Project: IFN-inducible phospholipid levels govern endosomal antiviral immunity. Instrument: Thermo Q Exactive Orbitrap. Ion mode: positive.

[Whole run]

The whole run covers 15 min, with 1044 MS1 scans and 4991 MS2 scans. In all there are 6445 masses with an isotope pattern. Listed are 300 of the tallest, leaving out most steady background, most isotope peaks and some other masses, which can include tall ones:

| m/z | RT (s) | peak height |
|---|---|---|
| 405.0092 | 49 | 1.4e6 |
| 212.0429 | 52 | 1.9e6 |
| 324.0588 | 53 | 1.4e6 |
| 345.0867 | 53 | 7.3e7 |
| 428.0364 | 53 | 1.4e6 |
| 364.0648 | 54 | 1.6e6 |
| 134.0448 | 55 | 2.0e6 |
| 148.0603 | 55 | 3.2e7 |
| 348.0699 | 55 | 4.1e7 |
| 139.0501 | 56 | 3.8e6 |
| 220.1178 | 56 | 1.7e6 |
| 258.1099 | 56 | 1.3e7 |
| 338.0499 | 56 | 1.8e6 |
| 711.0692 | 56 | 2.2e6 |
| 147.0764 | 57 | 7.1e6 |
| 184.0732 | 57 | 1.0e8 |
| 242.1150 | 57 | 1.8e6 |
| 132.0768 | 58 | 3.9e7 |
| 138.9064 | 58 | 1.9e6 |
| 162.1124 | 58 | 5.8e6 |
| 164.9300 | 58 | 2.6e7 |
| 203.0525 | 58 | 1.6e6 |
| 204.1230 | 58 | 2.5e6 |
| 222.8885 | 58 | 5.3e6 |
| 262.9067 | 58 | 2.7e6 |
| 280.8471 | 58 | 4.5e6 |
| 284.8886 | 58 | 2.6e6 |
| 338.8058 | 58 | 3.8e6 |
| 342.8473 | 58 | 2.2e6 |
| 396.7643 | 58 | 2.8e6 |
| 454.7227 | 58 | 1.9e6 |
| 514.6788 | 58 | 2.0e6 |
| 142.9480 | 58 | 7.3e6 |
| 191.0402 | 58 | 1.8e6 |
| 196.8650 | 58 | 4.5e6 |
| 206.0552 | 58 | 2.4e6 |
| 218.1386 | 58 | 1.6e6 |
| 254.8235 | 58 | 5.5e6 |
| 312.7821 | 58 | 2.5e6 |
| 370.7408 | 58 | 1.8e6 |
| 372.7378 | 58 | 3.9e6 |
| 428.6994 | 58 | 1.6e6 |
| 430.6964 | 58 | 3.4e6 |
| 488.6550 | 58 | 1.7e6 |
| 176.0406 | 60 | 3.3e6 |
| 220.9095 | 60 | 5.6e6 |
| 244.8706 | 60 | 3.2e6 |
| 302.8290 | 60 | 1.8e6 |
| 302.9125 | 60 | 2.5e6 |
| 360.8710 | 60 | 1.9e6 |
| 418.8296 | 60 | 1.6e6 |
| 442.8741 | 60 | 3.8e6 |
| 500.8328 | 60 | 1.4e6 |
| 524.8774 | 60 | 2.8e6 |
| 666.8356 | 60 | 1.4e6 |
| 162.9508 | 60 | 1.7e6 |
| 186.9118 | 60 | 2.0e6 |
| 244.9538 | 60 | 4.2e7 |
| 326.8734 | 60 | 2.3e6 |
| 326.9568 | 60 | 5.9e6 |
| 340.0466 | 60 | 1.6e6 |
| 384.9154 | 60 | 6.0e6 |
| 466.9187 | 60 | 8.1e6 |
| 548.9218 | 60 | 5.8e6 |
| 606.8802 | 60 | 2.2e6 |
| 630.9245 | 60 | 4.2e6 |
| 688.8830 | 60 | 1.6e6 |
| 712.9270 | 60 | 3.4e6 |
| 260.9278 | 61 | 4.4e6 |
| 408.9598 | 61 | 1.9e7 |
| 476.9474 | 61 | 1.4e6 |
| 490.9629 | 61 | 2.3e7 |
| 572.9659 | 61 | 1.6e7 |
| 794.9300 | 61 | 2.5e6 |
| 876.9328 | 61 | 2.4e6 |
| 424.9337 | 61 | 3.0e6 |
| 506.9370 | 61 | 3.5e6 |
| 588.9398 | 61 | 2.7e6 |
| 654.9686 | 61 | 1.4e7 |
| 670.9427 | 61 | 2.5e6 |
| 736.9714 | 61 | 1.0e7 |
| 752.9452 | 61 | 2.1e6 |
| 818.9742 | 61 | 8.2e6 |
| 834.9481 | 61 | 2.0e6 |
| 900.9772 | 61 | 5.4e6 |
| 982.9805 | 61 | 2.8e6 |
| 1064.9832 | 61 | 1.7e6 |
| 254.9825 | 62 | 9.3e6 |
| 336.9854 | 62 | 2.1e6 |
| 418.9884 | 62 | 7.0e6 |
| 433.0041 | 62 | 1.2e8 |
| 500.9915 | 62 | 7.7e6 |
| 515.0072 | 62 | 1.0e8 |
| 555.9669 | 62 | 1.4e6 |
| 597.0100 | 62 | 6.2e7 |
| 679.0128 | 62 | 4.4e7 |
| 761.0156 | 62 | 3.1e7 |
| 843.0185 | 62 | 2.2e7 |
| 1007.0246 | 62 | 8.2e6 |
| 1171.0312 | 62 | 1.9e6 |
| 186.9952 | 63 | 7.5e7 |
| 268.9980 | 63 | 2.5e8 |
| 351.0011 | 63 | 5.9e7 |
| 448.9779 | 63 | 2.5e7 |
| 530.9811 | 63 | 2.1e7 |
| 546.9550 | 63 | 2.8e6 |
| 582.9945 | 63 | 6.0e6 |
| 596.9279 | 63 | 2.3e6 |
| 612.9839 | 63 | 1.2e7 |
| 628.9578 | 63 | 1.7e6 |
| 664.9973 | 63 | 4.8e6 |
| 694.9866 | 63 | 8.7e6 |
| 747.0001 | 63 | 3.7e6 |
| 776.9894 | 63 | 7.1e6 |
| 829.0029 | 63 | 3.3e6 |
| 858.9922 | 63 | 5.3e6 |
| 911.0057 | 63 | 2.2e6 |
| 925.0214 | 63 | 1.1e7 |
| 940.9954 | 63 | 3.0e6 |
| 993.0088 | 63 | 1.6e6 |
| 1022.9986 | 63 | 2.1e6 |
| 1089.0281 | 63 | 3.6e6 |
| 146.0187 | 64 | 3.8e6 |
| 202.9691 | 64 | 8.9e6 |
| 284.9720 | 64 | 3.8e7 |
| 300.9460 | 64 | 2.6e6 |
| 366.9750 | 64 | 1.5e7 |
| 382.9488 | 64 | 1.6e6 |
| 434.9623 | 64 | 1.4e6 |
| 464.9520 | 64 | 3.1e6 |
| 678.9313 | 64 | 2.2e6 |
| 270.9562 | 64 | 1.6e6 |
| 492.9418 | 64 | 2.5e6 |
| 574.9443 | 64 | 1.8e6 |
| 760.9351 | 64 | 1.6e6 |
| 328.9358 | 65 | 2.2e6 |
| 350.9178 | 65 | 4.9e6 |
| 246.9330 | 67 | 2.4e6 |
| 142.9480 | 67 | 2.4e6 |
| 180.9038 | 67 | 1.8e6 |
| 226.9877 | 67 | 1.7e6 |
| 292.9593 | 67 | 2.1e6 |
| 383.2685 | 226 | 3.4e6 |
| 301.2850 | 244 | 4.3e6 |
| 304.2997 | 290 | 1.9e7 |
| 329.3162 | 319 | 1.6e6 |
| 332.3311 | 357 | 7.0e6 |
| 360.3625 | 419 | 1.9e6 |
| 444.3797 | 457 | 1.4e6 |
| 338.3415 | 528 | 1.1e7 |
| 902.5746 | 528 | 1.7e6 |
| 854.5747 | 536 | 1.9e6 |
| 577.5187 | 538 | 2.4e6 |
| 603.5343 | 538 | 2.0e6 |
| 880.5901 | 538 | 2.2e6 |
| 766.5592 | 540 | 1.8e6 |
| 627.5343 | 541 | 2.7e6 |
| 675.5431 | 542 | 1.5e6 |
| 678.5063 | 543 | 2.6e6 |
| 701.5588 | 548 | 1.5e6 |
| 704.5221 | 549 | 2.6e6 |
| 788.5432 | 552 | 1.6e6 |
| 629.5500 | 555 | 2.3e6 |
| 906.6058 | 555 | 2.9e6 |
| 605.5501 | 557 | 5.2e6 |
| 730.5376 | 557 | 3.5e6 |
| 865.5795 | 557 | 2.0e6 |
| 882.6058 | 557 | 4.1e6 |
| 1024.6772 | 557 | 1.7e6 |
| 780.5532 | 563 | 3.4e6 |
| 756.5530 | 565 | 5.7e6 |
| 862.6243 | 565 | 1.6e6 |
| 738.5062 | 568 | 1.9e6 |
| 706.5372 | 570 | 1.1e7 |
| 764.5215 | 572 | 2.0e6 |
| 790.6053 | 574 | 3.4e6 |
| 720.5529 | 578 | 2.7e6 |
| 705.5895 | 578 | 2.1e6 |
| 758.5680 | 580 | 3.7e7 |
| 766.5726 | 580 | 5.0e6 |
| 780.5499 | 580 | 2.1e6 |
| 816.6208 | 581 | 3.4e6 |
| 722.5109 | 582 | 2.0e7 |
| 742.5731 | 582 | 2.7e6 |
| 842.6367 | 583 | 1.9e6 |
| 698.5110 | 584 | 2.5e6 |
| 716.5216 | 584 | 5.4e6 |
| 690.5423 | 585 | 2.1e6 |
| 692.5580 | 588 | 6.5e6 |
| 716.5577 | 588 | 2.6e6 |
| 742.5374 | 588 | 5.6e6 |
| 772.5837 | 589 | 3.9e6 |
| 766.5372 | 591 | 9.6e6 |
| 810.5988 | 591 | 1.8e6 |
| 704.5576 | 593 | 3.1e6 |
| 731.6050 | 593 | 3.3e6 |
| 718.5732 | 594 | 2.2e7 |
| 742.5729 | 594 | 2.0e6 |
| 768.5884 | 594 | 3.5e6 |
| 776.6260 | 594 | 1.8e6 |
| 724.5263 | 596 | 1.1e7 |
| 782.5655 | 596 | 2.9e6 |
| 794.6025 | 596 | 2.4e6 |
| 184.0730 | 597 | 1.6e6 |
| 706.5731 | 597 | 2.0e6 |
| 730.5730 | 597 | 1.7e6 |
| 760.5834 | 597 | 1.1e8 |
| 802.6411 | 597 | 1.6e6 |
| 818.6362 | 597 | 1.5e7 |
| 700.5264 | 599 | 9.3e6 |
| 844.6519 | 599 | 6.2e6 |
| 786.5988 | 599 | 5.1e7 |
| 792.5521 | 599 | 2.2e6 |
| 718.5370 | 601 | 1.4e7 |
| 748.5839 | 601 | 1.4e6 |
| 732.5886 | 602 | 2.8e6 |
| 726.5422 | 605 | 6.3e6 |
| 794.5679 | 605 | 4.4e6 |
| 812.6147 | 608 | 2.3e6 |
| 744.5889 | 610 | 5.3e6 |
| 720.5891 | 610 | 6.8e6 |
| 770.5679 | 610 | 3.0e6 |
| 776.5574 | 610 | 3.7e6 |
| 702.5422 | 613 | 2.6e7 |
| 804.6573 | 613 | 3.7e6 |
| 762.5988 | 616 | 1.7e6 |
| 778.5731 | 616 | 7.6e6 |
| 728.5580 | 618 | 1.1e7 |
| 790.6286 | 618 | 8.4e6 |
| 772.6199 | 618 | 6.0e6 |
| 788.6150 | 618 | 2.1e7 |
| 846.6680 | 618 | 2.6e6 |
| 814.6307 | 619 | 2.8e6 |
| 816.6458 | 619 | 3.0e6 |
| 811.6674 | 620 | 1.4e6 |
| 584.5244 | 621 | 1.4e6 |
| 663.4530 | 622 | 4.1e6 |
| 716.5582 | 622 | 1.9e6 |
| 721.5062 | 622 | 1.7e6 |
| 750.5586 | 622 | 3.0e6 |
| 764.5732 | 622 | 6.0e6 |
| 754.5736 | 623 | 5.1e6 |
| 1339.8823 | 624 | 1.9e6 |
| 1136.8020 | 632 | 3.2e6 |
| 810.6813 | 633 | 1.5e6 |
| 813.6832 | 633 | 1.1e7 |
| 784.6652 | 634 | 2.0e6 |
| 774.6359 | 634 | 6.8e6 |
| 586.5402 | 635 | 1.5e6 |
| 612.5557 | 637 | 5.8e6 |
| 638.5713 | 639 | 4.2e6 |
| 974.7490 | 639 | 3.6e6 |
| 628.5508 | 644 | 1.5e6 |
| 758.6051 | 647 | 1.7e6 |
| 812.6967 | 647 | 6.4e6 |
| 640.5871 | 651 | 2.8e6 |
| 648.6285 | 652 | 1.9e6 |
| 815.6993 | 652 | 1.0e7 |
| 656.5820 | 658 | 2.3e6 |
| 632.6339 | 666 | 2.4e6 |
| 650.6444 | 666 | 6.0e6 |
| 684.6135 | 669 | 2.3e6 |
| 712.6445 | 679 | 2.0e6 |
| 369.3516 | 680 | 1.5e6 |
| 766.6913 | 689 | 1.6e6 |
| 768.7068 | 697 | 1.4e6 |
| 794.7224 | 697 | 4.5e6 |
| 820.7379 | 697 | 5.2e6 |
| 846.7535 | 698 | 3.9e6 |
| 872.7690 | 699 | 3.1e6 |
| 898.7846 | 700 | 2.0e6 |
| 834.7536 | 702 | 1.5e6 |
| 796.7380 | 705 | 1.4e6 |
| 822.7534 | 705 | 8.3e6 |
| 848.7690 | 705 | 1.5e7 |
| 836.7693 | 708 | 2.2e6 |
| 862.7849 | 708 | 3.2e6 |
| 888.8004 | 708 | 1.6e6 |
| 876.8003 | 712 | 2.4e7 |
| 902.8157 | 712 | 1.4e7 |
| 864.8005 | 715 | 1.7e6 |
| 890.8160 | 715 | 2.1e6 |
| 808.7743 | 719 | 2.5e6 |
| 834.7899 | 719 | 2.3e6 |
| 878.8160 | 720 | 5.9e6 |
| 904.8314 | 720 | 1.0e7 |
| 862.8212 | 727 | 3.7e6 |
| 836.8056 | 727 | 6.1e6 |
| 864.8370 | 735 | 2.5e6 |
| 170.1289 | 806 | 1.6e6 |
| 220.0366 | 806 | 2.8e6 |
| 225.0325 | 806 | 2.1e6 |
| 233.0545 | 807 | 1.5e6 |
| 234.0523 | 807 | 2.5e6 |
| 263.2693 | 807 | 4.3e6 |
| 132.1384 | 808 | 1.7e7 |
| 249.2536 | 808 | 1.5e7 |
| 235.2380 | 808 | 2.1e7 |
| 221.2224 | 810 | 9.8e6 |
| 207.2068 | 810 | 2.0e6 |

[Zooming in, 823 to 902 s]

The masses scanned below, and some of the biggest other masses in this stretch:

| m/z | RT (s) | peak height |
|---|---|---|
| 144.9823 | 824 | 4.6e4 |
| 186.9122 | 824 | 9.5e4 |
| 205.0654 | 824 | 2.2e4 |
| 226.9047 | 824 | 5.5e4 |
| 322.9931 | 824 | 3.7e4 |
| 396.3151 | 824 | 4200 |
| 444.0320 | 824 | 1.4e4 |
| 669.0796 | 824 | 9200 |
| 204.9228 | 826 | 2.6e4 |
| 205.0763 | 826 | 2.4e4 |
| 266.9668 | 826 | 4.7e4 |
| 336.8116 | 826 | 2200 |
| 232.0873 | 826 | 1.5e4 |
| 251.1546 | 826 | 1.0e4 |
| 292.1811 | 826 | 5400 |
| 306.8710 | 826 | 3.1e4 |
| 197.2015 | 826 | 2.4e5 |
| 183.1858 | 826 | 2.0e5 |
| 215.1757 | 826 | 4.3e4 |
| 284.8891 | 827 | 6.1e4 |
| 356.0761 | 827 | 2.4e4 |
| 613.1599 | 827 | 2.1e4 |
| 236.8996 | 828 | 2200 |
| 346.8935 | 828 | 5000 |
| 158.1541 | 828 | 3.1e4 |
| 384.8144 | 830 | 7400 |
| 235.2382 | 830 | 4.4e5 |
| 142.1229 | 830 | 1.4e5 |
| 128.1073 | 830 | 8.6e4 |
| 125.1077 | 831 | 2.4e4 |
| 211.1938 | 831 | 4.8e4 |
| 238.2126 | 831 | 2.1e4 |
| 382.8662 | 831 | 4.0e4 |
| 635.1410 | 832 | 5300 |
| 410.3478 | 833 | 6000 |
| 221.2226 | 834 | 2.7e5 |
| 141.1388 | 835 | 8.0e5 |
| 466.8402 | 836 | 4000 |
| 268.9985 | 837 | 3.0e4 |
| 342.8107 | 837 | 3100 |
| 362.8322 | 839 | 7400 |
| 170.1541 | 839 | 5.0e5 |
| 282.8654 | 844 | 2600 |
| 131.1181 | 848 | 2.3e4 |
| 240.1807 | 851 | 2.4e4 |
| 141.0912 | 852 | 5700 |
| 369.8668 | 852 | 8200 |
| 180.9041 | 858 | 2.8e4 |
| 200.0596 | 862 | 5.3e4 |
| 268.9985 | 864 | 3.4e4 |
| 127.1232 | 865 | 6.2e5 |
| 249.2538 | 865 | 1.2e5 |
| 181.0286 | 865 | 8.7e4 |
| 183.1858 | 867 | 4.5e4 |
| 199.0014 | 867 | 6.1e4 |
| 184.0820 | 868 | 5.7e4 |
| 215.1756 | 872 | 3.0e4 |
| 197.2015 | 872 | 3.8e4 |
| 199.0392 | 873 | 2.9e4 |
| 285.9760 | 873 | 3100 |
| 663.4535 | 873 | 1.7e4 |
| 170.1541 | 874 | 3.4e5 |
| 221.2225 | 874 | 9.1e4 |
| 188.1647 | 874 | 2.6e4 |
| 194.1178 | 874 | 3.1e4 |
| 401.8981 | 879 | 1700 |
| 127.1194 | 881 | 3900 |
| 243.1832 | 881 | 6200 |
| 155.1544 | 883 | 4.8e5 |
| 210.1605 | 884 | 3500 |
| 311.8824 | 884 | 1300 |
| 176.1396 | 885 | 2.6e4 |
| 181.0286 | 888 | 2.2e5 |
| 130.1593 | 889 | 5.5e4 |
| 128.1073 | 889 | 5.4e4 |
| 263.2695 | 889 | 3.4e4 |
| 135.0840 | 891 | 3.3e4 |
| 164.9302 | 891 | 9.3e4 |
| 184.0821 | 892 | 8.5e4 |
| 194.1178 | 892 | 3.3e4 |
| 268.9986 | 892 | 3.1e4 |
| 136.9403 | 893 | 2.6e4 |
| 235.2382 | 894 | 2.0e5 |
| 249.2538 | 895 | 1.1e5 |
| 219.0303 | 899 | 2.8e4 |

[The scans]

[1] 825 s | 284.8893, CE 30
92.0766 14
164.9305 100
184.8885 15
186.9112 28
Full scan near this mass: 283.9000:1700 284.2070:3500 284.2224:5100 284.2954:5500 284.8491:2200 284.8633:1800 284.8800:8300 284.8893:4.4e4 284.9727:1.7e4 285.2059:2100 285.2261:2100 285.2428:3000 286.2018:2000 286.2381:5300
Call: Likely inorganic or metal-containing ion. (p = 0.80) The spectrum may be mixed.

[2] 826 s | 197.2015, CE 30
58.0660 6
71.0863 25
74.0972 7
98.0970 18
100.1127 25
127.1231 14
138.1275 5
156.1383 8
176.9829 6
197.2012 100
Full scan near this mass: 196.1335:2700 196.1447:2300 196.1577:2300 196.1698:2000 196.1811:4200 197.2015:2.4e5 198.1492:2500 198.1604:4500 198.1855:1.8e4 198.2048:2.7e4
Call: Likely formula C12H24N2 ([M+H]+, ion C12H25N2+). (p = 0.76).
Fragment ions:
  m/z 58.0660 C3H8N+
  m/z 71.0863 C5H11+
  m/z 74.0972 C4H12N+
  m/z 98.0970 C6H12N+ (C6H13N lost)
  m/z 100.1127 C6H14N+ (C6H11N lost)
  m/z 127.1231 C7H15N2+ (C5H10 lost)
  m/z 138.1275 C9H16N+ (C3H9N lost)
  m/z 197.2012 C12H25N2+ (precursor)

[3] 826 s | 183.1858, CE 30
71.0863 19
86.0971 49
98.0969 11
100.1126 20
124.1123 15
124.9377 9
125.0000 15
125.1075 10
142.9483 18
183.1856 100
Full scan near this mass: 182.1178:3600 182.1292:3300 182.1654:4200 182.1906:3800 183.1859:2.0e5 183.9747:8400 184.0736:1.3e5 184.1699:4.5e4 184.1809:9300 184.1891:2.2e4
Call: Ion formula probably C11H23N2+. (p = 0.84).
Fragment ions:
  m/z 71.0863 C5H11+
  m/z 86.0971 C5H12N+ (C6H11N lost)
  m/z 98.0969 C6H12N+ (C5H11N lost)
  m/z 100.1126 C6H14N+ (C5H9N lost)
  m/z 124.1123 C8H14N+ (C3H9N lost)
  m/z 125.1075 C7H13N2+ (C4H10 lost)
  m/z 183.1856 C11H23N2+ (precursor)

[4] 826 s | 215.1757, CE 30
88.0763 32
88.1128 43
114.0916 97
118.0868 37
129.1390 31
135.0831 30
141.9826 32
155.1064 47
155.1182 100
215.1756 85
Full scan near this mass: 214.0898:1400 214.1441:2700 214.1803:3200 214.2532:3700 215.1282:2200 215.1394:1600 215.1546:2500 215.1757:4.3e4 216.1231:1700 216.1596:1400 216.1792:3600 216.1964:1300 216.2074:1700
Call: Likely formula C11H22N2O2 ([M+H]+, ion C11H23N2O2+). This scan alone may not settle the call. (p = 0.79).
Fragment ions:
  m/z 88.0763 C4H10NO+
  m/z 88.1128 C5H14N+
  m/z 114.0916 C6H12NO+
  m/z 118.0868 C5H12NO2+ (C6H11N lost)
  m/z 129.1390 C7H17N2+ (C4H6O2 lost)
  m/z 155.1064 C9H15O2+ (C2H8N2 lost)
  m/z 155.1182 C8H15N2O+ (C3H8O lost)
  m/z 215.1756 C11H23N2O2+ (precursor)

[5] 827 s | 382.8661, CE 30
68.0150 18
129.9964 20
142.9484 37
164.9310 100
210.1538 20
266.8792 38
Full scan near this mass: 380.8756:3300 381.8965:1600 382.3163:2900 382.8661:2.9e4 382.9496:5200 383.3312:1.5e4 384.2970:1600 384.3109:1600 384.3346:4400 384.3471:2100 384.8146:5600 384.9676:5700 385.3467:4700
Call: Likely inorganic or metal-containing ion. (p = 0.80)

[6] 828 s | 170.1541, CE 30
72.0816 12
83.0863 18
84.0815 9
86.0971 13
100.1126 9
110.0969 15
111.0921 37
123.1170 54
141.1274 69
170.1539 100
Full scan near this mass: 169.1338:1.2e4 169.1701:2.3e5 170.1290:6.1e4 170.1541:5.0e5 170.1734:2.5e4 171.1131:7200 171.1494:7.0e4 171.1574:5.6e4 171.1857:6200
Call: Likely formula C10H19NO ([M+H]+, ion C10H20NO+). (p = 0.82).
Fragment ions:
  m/z 72.0816 C4H10N+ (C6H10O lost)
  m/z 83.0863 C6H11+ (C4H9NO lost)
  m/z 84.0815 C5H10N+ (C5H10O lost)
  m/z 86.0971 C5H12N+ (C5H8O lost)
  m/z 100.1126 C6H14N+ (C4H6O lost)
  m/z 110.0969 C7H12N+ (C3H8O lost)
  m/z 123.1170 C9H15+ (CH5NO lost)
  m/z 141.1274 C9H17O+ (CH3N lost)
  m/z 170.1539 C10H20NO+ (precursor)

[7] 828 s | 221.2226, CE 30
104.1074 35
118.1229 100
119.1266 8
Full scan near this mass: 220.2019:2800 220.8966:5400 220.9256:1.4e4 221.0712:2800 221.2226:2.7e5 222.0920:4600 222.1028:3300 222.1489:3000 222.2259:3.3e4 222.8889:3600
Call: Fragments with one fitting formula: 118.1229 C6H16NO+, 104.1074 C5H14NO+. Possible markers: 104.1074 (choline).

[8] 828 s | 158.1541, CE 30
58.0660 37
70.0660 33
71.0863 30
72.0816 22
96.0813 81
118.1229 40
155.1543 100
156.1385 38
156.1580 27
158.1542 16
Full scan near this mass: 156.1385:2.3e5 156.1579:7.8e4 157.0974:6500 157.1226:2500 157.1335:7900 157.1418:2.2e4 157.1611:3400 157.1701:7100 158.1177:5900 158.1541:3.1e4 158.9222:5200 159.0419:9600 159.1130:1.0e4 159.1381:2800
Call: Likely formula C9H19NO ([M+H]+, ion C9H20NO+). (p = 0.74).
Fragment ions:
  m/z 58.0660 C3H8N+
  m/z 70.0660 C4H8N+ (C5H12O lost)
  m/z 71.0863 C5H11+ (C4H9NO lost)
  m/z 72.0816 C4H10N+ (C5H10O lost)
  m/z 96.0813 C6H10N+
  m/z 118.1229 C6H16NO+ (C3H4 lost)
  m/z 158.1542 C9H20NO+ (precursor)

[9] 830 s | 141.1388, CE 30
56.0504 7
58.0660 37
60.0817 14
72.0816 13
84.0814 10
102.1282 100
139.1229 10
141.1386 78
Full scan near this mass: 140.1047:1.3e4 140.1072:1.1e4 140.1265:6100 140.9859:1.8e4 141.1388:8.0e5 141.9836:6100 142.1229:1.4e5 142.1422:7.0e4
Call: Likely formula C8H16N2 ([M+H]+, ion C8H17N2+). (p = 0.71).
Fragment ions:
  m/z 56.0504 C3H6N+ (C5H11N lost)
  m/z 58.0660 C3H8N+ (C5H9N lost)
  m/z 60.0817 C3H10N+ (C5H7N lost)
  m/z 72.0816 C4H10N+ (C4H7N lost)
  m/z 84.0814 C5H10N+ (C3H7N lost)
  m/z 102.1282 C6H16N+ (C2HN lost)
  m/z 141.1386 C8H17N2+ (precursor)

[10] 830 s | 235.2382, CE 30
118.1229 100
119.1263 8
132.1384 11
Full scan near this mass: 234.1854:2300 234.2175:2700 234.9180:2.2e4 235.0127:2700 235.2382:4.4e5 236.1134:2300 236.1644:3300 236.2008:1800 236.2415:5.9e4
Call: Ion formula probably C12H31N2O2+. This spectrum alone may not be enough to confirm it. (p = 0.65).
Fragment ions:
  m/z 118.1229 C6H16NO+
  m/z 132.1384 C7H18NO+

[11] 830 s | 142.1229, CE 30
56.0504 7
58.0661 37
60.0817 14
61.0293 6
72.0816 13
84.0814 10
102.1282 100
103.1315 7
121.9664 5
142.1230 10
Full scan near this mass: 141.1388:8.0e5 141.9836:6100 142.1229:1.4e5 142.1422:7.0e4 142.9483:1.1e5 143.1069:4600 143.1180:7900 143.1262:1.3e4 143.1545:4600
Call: Likely formula C8H15NO ([M+H]+, ion C8H16NO+). (p = 0.78).
Fragment ions:
  m/z 56.0504 C3H6N+ (C5H10O lost)
  m/z 58.0661 C3H8N+ (C5H8O lost)
  m/z 60.0817 C3H10N+ (C5H6O lost)
  m/z 72.0816 C4H10N+ (C4H6O lost)
  m/z 84.0814 C5H10N+ (C3H6O lost)
  m/z 142.1230 C8H16NO+ (precursor)

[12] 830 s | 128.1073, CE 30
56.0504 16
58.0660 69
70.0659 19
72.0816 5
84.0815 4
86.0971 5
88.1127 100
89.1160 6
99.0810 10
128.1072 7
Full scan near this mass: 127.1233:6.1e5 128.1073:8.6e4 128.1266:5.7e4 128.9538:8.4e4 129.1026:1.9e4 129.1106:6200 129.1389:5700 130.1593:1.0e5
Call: Likely formula C7H13NO ([M+H]+, ion C7H14NO+). (p = 0.86).
Fragment ions:
  m/z 56.0504 C3H6N+ (C4H8O lost)
  m/z 58.0660 C3H8N+ (C4H6O lost)
  m/z 70.0659 C4H8N+ (C3H6O lost)
  m/z 72.0816 C4H10N+ (C3H4O lost)
  m/z 84.0815 C5H10N+ (C2H4O lost)
  m/z 86.0971 C5H12N+ (C2H2O lost)
  m/z 99.0810 C6H11O+ (CH3N lost)
  m/z 128.1072 C7H14NO+ (precursor)

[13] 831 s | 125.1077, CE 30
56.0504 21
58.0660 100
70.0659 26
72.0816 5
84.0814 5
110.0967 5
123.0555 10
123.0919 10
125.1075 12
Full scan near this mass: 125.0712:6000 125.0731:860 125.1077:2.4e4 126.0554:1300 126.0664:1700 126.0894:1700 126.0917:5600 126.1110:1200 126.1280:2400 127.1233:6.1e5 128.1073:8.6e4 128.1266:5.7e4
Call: Ion formula probably C7H13N2+. (p = 0.65).
Fragment ions:
  m/z 56.0504 C3H6N+ (C4H7N lost)
  m/z 58.0660 C3H8N+ (C4H5N lost)
  m/z 70.0659 C4H8N+ (C3H5N lost)
  m/z 72.0816 C4H10N+ (C3H3N lost)
  m/z 84.0814 C5H10N+ (C2H3N lost)
  m/z 125.1075 C7H13N2+ (precursor)

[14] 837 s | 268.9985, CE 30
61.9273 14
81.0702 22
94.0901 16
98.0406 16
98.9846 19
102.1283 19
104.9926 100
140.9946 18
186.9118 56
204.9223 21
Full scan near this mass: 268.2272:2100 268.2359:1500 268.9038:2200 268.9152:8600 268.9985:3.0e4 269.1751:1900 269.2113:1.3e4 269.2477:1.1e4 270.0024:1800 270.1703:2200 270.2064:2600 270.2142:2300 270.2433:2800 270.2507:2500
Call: Unknown. The spectrum may be mixed.

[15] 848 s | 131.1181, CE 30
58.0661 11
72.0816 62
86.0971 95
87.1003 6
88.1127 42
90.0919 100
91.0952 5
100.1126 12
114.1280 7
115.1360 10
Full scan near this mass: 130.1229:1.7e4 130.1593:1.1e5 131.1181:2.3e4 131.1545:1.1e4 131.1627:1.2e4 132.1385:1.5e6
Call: Composition C6H15N2O+; not identified further. (p = 1.00). Likely class: Organonitrogen compounds.
Fragment ions:
  m/z 58.0661 C3H8N+ (C3H7NO lost)
  m/z 72.0816 C4H10N+ (C2H5NO lost)
  m/z 86.0971 C5H12N+ (CH3NO lost)
  m/z 88.1127 C5H14N+ (HNCO lost)
  m/z 90.0919 C4H12NO+ (C2H3N lost)

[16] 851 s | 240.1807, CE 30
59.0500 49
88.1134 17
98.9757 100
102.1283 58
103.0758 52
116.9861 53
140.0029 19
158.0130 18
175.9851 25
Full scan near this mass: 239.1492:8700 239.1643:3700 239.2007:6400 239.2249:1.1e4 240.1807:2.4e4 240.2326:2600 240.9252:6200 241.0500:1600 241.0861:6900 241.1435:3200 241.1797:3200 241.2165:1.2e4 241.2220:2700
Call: Composition C10H26NO5+; not identified further. Some main peaks are unassigned, so the spectrum may be mixed.

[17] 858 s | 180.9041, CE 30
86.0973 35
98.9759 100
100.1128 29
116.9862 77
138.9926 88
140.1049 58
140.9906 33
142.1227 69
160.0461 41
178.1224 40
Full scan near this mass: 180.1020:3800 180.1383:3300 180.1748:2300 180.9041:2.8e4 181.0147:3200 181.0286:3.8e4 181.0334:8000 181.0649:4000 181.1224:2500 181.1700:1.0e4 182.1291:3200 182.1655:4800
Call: Unknown. The spectrum may be mixed.

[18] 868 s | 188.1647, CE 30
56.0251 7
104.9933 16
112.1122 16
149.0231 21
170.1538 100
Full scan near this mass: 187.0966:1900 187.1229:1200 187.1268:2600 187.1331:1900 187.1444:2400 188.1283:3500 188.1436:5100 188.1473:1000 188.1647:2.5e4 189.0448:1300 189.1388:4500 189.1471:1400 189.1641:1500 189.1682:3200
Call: Composition C10H22NO2+; not identified further. This scan alone may not settle the call. (p = 0.98).
Fragment ions:
  m/z 112.1122 C7H14N+ (C3H8O2 lost)
  m/z 170.1538 C10H20NO+ (H2O lost)

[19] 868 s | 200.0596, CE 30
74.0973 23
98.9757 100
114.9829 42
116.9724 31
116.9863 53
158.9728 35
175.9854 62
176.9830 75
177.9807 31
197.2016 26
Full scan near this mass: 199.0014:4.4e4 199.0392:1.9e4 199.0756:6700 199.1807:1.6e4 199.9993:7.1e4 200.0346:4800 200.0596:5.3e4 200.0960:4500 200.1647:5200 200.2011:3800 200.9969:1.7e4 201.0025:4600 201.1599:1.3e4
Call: Fragments with one fitting formula: 74.0973 C4H12N+. The spectrum may be mixed.

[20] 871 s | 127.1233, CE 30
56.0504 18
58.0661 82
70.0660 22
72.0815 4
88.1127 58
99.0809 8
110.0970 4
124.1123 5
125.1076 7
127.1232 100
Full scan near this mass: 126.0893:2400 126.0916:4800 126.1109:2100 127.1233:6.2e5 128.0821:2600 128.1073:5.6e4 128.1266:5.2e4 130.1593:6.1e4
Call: Likely formula C7H14N2 ([M+H]+, ion C7H15N2+). (p = 0.71).
Fragment ions:
  m/z 56.0504 C3H6N+ (C4H9N lost)
  m/z 58.0661 C3H8N+ (C4H7N lost)
  m/z 70.0660 C4H8N+ (C3H7N lost)
  m/z 72.0815 C4H10N+ (C3H5N lost)
  m/z 88.1127 C5H14N+ (C2HN lost)
  m/z 110.0970 C7H12N+ (NH3 lost)
  m/z 127.1232 C7H15N2+ (precursor)

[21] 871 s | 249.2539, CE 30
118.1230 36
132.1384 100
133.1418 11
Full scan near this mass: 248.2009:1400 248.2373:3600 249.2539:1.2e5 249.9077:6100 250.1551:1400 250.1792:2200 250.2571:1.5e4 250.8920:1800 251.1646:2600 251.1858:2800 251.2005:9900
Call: Fragments with one fitting formula: 132.1384 C7H18NO+, 118.1230 C6H16NO+.

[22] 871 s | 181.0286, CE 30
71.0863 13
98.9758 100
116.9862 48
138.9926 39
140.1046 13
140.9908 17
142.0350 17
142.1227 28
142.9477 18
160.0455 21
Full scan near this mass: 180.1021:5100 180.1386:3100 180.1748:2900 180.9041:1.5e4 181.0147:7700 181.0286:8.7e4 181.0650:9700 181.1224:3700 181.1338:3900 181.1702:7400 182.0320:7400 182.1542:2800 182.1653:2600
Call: Probably not a sample metabolite as such: calcium adduct ion, CaC6H9N2O2+. (p = 0.68)

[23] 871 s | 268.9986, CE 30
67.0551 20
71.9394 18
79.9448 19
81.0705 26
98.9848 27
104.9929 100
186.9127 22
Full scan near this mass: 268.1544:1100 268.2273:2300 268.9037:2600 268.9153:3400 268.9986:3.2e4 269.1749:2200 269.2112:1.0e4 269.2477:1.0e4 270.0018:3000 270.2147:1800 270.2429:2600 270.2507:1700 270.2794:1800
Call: Probably not a sample metabolite as such: salt cluster ion, C6H9O6Na4+. This scan alone may not settle the call. (p = 0.95) The spectrum may be mixed.

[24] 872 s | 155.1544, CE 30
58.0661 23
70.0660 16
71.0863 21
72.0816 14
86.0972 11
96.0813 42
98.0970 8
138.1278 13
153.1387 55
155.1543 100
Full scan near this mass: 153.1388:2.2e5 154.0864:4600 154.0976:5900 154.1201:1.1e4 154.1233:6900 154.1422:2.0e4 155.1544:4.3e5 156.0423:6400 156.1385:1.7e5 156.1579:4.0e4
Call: Composition C9H19N2+; not identified further. (p = 0.98).
Fragment ions:
  m/z 58.0661 C3H8N+ (C6H11N lost)
  m/z 70.0660 C4H8N+ (C5H11N lost)
  m/z 71.0863 C5H11+ (C4H8N2 lost)
  m/z 72.0816 C4H10N+ (C5H9N lost)
  m/z 86.0972 C5H12N+ (C4H7N lost)
  m/z 96.0813 C6H10N+ (C3H9N lost)
  m/z 98.0970 C6H12N+ (C3H7N lost)
  m/z 138.1278 C9H16N+ (NH3 lost)
  m/z 155.1543 C9H19N2+ (precursor)

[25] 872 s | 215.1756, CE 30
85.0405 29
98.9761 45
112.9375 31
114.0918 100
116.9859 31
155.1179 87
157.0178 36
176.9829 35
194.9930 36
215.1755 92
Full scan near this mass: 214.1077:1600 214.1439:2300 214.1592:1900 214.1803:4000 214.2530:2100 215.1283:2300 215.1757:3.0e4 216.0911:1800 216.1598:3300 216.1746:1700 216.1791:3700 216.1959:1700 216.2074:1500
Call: Composition C11H23N2O2+; not identified further. This scan alone may not settle the call.

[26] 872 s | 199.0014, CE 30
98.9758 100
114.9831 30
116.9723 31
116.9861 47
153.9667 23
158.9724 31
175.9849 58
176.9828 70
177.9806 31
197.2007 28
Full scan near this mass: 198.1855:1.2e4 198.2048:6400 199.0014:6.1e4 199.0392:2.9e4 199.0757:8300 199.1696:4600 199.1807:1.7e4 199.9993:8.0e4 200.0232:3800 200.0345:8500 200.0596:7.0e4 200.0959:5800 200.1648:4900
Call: Likely inorganic or metal-containing ion. (p = 0.80) The spectrum may be mixed.

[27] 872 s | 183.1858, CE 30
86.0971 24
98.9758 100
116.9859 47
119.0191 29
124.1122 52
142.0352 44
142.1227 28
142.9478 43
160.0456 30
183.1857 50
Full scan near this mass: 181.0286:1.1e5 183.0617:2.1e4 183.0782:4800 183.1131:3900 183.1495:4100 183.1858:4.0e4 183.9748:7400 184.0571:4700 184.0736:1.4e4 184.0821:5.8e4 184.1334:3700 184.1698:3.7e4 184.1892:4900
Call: Ion formula probably C11H23N2+. This spectrum alone may not be enough to confirm it. Some main peaks are unassigned, so the spectrum may be mixed. The spectrum may be mixed.

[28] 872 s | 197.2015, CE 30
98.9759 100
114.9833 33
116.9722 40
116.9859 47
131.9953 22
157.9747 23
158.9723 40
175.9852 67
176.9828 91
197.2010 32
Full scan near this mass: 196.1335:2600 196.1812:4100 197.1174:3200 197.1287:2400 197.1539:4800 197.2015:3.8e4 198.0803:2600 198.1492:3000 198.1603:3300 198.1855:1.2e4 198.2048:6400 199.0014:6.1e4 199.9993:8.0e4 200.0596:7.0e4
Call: Not annotated.

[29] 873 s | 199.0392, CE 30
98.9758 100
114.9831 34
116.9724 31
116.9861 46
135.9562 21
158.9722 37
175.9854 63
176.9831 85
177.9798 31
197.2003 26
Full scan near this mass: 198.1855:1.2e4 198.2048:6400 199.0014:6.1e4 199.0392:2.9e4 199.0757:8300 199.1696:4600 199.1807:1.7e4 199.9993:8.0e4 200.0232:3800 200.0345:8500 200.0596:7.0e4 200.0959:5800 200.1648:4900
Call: Likely inorganic or metal-containing ion. (p = 0.80) The spectrum may be mixed.

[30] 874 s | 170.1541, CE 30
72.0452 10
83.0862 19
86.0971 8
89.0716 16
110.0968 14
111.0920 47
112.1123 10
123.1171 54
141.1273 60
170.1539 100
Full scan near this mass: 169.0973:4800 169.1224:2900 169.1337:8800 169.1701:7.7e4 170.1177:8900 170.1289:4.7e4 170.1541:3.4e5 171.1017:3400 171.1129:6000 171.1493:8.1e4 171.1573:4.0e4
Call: Likely formula C10H19NO ([M+H]+, ion C10H20NO+). (p = 0.81).
Fragment ions:
  m/z 72.0452 C3H6NO+ (C7H14 lost)
  m/z 83.0862 C6H11+ (C4H9NO lost)
  m/z 86.0971 C5H12N+ (C5H8O lost)
  m/z 110.0968 C7H12N+ (C3H8O lost)
  m/z 112.1123 C7H14N+ (C3H6O lost)
  m/z 123.1171 C9H15+ (CH5NO lost)
  m/z 141.1273 C9H17O+ (CH3N lost)
  m/z 170.1539 C10H20NO+ (precursor)

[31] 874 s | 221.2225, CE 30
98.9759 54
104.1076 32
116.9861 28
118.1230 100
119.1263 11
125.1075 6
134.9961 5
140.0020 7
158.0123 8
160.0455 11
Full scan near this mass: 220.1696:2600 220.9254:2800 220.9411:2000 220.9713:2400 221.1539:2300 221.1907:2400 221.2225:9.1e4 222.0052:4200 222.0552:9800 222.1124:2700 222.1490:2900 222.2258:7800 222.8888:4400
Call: Fragments with one fitting formula: 118.1230 C6H16NO+, 104.1076 C5H14NO+. Possible markers: 104.1076 (choline).

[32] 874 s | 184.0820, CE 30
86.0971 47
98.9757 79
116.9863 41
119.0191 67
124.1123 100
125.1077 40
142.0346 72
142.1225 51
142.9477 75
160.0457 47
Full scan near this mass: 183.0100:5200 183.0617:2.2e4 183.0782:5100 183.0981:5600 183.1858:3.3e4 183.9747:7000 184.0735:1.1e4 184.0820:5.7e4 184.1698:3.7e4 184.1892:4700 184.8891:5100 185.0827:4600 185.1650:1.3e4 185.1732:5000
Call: Neutral losses: C3H6 to 142.0346. The spectrum may be mixed.

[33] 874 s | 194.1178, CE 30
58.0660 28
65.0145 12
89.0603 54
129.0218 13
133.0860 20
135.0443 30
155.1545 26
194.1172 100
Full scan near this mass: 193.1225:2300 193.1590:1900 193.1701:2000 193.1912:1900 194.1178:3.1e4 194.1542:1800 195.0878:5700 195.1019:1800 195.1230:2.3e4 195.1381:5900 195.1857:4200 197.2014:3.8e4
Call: Neutral losses: C3H9N to 135.0443. Fragments with one fitting formula: 89.0603 C4H9O2+. Possible markers: 89.0603 (polyethylene glycol unit).

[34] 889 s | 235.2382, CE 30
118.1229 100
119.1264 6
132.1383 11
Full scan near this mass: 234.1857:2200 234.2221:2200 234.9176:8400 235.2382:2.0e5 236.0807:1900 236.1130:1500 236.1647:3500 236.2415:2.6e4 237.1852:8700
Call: Possibly a dimer of the ion at 118.1229. Fragments with one fitting formula: 132.1383 C7H18NO+, 118.1229 C6H16NO+.

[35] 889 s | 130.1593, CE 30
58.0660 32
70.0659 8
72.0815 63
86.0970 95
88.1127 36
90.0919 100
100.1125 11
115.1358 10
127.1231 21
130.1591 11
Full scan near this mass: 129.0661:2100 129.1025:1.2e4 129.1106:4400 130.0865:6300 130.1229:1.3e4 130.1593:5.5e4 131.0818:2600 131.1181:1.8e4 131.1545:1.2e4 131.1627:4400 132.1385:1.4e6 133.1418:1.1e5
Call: Composition C8H20N+; not identified further. (p = 0.95). Likely class: Organonitrogen compounds.
Chance of each structure for C8H20N [M]+:
  diethyl-methyl-propylazanium, CCC[N+](C)(CC)CC: 0.06
  Tetraethylammonium, CC[N+](CC)(CC)CC: 0.04
  not listed: 0.90
Fragment ions:
  m/z 58.0660 C3H8N+ (C5H12 lost)
  m/z 72.0815 C4H10N+ (C4H10 lost)
  m/z 86.0970 C5H12N+ (C3H8 lost)
  m/z 88.1127 C5H14N+ (C3H6 lost)
  m/z 100.1125 C6H14N+ (C2H6 lost)
  m/z 130.1591 C8H20N+ (precursor)

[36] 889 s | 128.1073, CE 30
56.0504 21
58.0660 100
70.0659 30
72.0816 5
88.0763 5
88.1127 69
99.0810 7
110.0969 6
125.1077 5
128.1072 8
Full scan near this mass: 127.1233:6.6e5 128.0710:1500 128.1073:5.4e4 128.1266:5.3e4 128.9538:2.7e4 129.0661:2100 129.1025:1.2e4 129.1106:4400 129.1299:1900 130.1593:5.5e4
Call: Likely formula C7H13NO ([M+H]+, ion C7H14NO+). (p = 0.86) The spectrum may be mixed.
Fragment ions:
  m/z 56.0504 C3H6N+ (C4H8O lost)
  m/z 58.0660 C3H8N+ (C4H6O lost)
  m/z 70.0659 C4H8N+ (C3H6O lost)
  m/z 72.0816 C4H10N+ (C3H4O lost)
  m/z 88.0763 C4H10NO+ (C3H4 lost)
  m/z 99.0810 C6H11O+ (CH3N lost)
  m/z 110.0969 C7H12N+ (H2O lost)
  m/z 128.1072 C7H14NO+ (precursor)

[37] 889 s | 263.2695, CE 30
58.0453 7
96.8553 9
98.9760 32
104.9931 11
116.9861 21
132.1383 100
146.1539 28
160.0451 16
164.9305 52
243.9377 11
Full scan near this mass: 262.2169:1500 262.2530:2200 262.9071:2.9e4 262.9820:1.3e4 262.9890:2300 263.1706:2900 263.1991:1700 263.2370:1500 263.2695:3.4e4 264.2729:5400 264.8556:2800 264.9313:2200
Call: Ion formula probably C14H35N2O2+. Some main peaks are unassigned, so the spectrum may be mixed. The spectrum may be mixed.

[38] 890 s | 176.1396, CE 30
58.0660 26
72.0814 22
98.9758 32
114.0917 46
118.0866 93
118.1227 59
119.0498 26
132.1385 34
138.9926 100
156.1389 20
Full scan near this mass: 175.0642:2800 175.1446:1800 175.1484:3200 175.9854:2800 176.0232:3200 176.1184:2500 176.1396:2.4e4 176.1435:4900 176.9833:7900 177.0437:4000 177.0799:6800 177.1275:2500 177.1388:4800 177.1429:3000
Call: Fragments with one fitting formula: 132.1385 C7H18NO+, 118.1227 C6H16NO+, 118.0866 C5H12NO2+, 114.0917 C6H12NO+, 72.0814 C4H10N+.

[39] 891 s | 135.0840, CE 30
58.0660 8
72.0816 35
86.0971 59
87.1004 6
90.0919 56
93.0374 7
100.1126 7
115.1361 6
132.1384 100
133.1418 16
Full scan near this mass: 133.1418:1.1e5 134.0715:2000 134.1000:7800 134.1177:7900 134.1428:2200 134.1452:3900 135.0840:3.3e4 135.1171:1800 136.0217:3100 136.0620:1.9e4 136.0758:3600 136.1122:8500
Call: Fragments with one fitting formula: 72.0816 C4H10N+.

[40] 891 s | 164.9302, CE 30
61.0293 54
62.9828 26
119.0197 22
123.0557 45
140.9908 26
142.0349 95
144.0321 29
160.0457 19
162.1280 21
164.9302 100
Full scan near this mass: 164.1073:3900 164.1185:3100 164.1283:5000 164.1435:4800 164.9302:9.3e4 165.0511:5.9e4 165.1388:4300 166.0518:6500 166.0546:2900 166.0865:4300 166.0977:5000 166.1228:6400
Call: Unknown.

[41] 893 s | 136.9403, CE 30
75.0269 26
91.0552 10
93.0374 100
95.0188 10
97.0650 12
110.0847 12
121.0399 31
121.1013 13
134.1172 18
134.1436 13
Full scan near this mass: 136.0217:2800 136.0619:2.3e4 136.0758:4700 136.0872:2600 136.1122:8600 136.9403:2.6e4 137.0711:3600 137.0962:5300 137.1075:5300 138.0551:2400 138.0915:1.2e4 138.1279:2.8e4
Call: No annotation.

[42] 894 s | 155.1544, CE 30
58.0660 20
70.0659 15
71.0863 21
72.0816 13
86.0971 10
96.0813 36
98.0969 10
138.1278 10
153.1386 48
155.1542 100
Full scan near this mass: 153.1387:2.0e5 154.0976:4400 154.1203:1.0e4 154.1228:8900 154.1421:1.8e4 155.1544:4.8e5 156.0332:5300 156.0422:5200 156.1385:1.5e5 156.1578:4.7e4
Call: Composition C9H19N2+; not identified further. (p = 0.98).
Fragment ions:
  m/z 58.0660 C3H8N+ (C6H11N lost)
  m/z 70.0659 C4H8N+ (C5H11N lost)
  m/z 71.0863 C5H11+ (C4H8N2 lost)
  m/z 72.0816 C4H10N+ (C5H9N lost)
  m/z 86.0971 C5H12N+ (C4H7N lost)
  m/z 96.0813 C6H10N+ (C3H9N lost)
  m/z 98.0969 C6H12N+ (C3H7N lost)
  m/z 138.1278 C9H16N+ (NH3 lost)
  m/z 155.1542 C9H19N2+ (precursor)

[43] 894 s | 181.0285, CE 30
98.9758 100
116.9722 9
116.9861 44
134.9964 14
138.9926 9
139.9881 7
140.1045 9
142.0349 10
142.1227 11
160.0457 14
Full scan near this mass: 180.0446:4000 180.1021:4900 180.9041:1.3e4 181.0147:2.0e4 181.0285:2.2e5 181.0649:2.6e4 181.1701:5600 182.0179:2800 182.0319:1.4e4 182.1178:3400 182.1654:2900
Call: Probably not a sample metabolite as such: calcium adduct ion, CaC6H9N2O2+. (p = 0.68)

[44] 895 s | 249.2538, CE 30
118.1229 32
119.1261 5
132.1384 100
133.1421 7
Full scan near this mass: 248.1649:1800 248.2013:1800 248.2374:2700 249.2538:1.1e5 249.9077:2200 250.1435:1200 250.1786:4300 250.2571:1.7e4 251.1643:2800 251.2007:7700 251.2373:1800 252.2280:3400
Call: Fragments with one fitting formula: 132.1384 C7H18NO+, 118.1229 C6H16NO+.

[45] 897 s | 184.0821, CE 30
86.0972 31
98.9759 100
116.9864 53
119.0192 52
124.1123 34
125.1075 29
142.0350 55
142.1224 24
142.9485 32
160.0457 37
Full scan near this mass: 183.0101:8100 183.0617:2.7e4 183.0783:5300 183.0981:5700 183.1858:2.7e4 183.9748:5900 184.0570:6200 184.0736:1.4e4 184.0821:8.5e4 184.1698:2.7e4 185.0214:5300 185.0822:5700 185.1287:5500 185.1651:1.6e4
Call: Neutral losses: C3H6 to 142.0350.

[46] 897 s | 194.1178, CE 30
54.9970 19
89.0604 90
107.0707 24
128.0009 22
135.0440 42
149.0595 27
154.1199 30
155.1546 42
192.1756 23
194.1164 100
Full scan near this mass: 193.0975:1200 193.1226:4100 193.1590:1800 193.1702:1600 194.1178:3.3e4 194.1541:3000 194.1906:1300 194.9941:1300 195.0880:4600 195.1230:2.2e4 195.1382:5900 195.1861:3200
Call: Neutral losses: C2H7N to 149.0595, C3H9N to 135.0440. Fragments with one fitting formula: 89.0604 C4H9O2+. Possible markers: 89.0604 (polyethylene glycol unit).

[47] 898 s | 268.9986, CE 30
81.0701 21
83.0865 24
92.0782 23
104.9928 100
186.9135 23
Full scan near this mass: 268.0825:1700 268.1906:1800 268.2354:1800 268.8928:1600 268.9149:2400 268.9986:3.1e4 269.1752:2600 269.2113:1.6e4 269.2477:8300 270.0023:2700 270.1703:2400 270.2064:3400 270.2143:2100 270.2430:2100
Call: Probably not a sample metabolite as such: salt cluster ion, C6H9O6Na4+. This scan alone may not settle the call. (p = 0.95) The spectrum may be mixed.

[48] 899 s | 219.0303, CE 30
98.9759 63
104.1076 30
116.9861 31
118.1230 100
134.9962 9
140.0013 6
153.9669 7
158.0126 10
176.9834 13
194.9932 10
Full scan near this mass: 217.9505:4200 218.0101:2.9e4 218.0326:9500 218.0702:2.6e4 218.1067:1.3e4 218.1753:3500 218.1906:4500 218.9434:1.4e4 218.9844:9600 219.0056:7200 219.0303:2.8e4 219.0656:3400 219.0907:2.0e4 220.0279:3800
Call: Unknown. The spectrum may be mixed.

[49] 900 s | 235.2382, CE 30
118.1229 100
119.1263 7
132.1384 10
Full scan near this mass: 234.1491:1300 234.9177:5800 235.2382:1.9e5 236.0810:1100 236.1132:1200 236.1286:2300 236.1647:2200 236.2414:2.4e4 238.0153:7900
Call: Possibly a dimer of the ion at 118.1229. Fragments with one fitting formula: 132.1384 C7H18NO+, 118.1229 C6H16NO+.

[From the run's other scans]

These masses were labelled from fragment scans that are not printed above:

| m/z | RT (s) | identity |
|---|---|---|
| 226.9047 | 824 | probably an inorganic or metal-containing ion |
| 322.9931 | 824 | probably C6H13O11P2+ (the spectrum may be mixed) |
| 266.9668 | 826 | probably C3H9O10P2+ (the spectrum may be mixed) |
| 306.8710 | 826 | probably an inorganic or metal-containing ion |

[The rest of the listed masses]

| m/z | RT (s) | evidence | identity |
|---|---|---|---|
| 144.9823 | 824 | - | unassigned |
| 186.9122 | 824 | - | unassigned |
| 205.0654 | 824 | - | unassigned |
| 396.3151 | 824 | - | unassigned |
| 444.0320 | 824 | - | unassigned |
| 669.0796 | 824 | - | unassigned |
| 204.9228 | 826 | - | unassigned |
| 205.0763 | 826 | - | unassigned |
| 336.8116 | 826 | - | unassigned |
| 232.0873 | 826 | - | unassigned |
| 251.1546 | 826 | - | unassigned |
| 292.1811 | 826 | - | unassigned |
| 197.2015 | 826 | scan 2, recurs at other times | probably C12H24N2 [M+H]+ (perhaps background, or a peak's tail) |
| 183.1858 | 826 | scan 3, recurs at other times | tentatively C11H23N2+ (perhaps background, or a peak's tail) |
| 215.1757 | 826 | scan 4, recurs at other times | probably C11H22N2O2 [M+H]+ (perhaps background, or a peak's tail) |
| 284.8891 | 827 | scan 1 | probably an inorganic or metal-containing ion |
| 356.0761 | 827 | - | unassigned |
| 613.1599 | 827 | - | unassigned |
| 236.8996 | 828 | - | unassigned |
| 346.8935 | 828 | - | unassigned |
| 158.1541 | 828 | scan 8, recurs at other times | probably C9H19NO [M+H]+ (perhaps background, or a peak's tail) |
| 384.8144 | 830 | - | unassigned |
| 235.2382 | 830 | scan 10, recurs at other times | tentatively C12H31N2O2+ (perhaps background, or a peak's tail) |
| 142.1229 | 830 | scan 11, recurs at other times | probably C8H15NO [M+H]+ (perhaps background, or a peak's tail) |
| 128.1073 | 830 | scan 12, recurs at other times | probably C7H13NO [M+H]+ (perhaps background, or a peak's tail) |
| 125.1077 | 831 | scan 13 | tentatively C7H13N2+ |
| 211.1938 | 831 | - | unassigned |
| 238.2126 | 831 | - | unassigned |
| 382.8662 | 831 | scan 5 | probably an inorganic or metal-containing ion |
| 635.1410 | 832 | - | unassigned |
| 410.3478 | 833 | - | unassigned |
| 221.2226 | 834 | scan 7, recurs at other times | unassigned (perhaps background, or a peak's tail) |
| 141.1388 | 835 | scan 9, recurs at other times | probably C8H16N2 [M+H]+ (perhaps background, or a peak's tail) |
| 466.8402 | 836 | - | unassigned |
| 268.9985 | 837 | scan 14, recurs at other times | unassigned (perhaps background, or a peak's tail) |
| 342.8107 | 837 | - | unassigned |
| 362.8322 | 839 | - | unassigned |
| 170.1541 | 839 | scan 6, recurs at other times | probably C10H19NO [M+H]+ (perhaps background, or a peak's tail) |
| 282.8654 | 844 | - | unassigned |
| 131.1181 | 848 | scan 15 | C6H15N2O+ |
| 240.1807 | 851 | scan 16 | probably C10H26NO5+ (the spectrum may be mixed) |
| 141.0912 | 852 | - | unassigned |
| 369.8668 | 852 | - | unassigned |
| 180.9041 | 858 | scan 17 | unassigned |
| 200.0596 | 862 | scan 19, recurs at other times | unassigned (perhaps background, or a peak's tail) |
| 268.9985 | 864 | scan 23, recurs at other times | probably a salt cluster ion (perhaps background, or a peak's tail) |
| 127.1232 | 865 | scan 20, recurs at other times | probably C7H14N2 [M+H]+ (perhaps background, or a peak's tail) |
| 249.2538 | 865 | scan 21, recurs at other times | unassigned (perhaps background, or a peak's tail) |
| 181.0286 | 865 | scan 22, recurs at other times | probably a calcium adduct ion (perhaps background, or a peak's tail) |
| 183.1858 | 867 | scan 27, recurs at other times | tentatively C11H23N2+ (the spectrum may be mixed) (perhaps background, or a peak's tail) |
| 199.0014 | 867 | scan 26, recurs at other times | probably an inorganic or metal-containing ion (perhaps background, or a peak's tail) |
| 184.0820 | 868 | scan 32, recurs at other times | unassigned (perhaps background, or a peak's tail) |
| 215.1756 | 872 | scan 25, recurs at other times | probably C11H23N2O2+ (perhaps background, or a peak's tail) |
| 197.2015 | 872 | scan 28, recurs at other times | unassigned (perhaps background, or a peak's tail) |
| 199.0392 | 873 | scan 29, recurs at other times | probably an inorganic or metal-containing ion (perhaps background, or a peak's tail) |
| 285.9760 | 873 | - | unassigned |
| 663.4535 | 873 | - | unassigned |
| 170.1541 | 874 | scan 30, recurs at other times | probably C10H19NO [M+H]+ (perhaps background, or a peak's tail) |
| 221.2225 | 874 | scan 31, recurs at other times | unassigned (perhaps background, or a peak's tail) |
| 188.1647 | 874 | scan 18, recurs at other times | probably C10H22NO2+ (perhaps background, or a peak's tail) |
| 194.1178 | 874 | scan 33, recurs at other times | unassigned (perhaps background, or a peak's tail) |
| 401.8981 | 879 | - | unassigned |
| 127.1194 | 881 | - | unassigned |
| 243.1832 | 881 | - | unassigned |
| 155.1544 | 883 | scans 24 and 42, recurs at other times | C9H19N2+ (perhaps background, or a peak's tail) |
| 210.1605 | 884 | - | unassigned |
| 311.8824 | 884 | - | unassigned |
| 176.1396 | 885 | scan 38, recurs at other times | unassigned (perhaps background, or a peak's tail) |
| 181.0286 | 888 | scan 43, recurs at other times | probably a calcium adduct ion (perhaps background, or a peak's tail) |
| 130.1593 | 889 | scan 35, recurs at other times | C8H20N+ (perhaps background, or a peak's tail) |
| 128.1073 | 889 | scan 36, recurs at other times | probably C7H13NO [M+H]+ (the spectrum may be mixed) (perhaps background, or a peak's tail) |
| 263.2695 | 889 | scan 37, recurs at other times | tentatively C14H35N2O2+ (the spectrum may be mixed) (perhaps background, or a peak's tail) |
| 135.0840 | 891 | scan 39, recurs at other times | unassigned (perhaps background, or a peak's tail) |
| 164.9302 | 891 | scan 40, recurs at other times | unassigned (perhaps background, or a peak's tail) |
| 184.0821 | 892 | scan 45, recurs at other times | unassigned (perhaps background, or a peak's tail) |
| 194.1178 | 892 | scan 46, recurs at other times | unassigned (perhaps background, or a peak's tail) |
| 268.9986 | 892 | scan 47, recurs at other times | probably a salt cluster ion (perhaps background, or a peak's tail) |
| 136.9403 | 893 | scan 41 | unassigned |
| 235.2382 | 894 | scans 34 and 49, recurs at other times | unassigned (perhaps background, or a peak's tail) |
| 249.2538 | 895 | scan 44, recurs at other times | unassigned (perhaps background, or a peak's tail) |
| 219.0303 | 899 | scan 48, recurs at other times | unassigned (perhaps background, or a peak's tail) |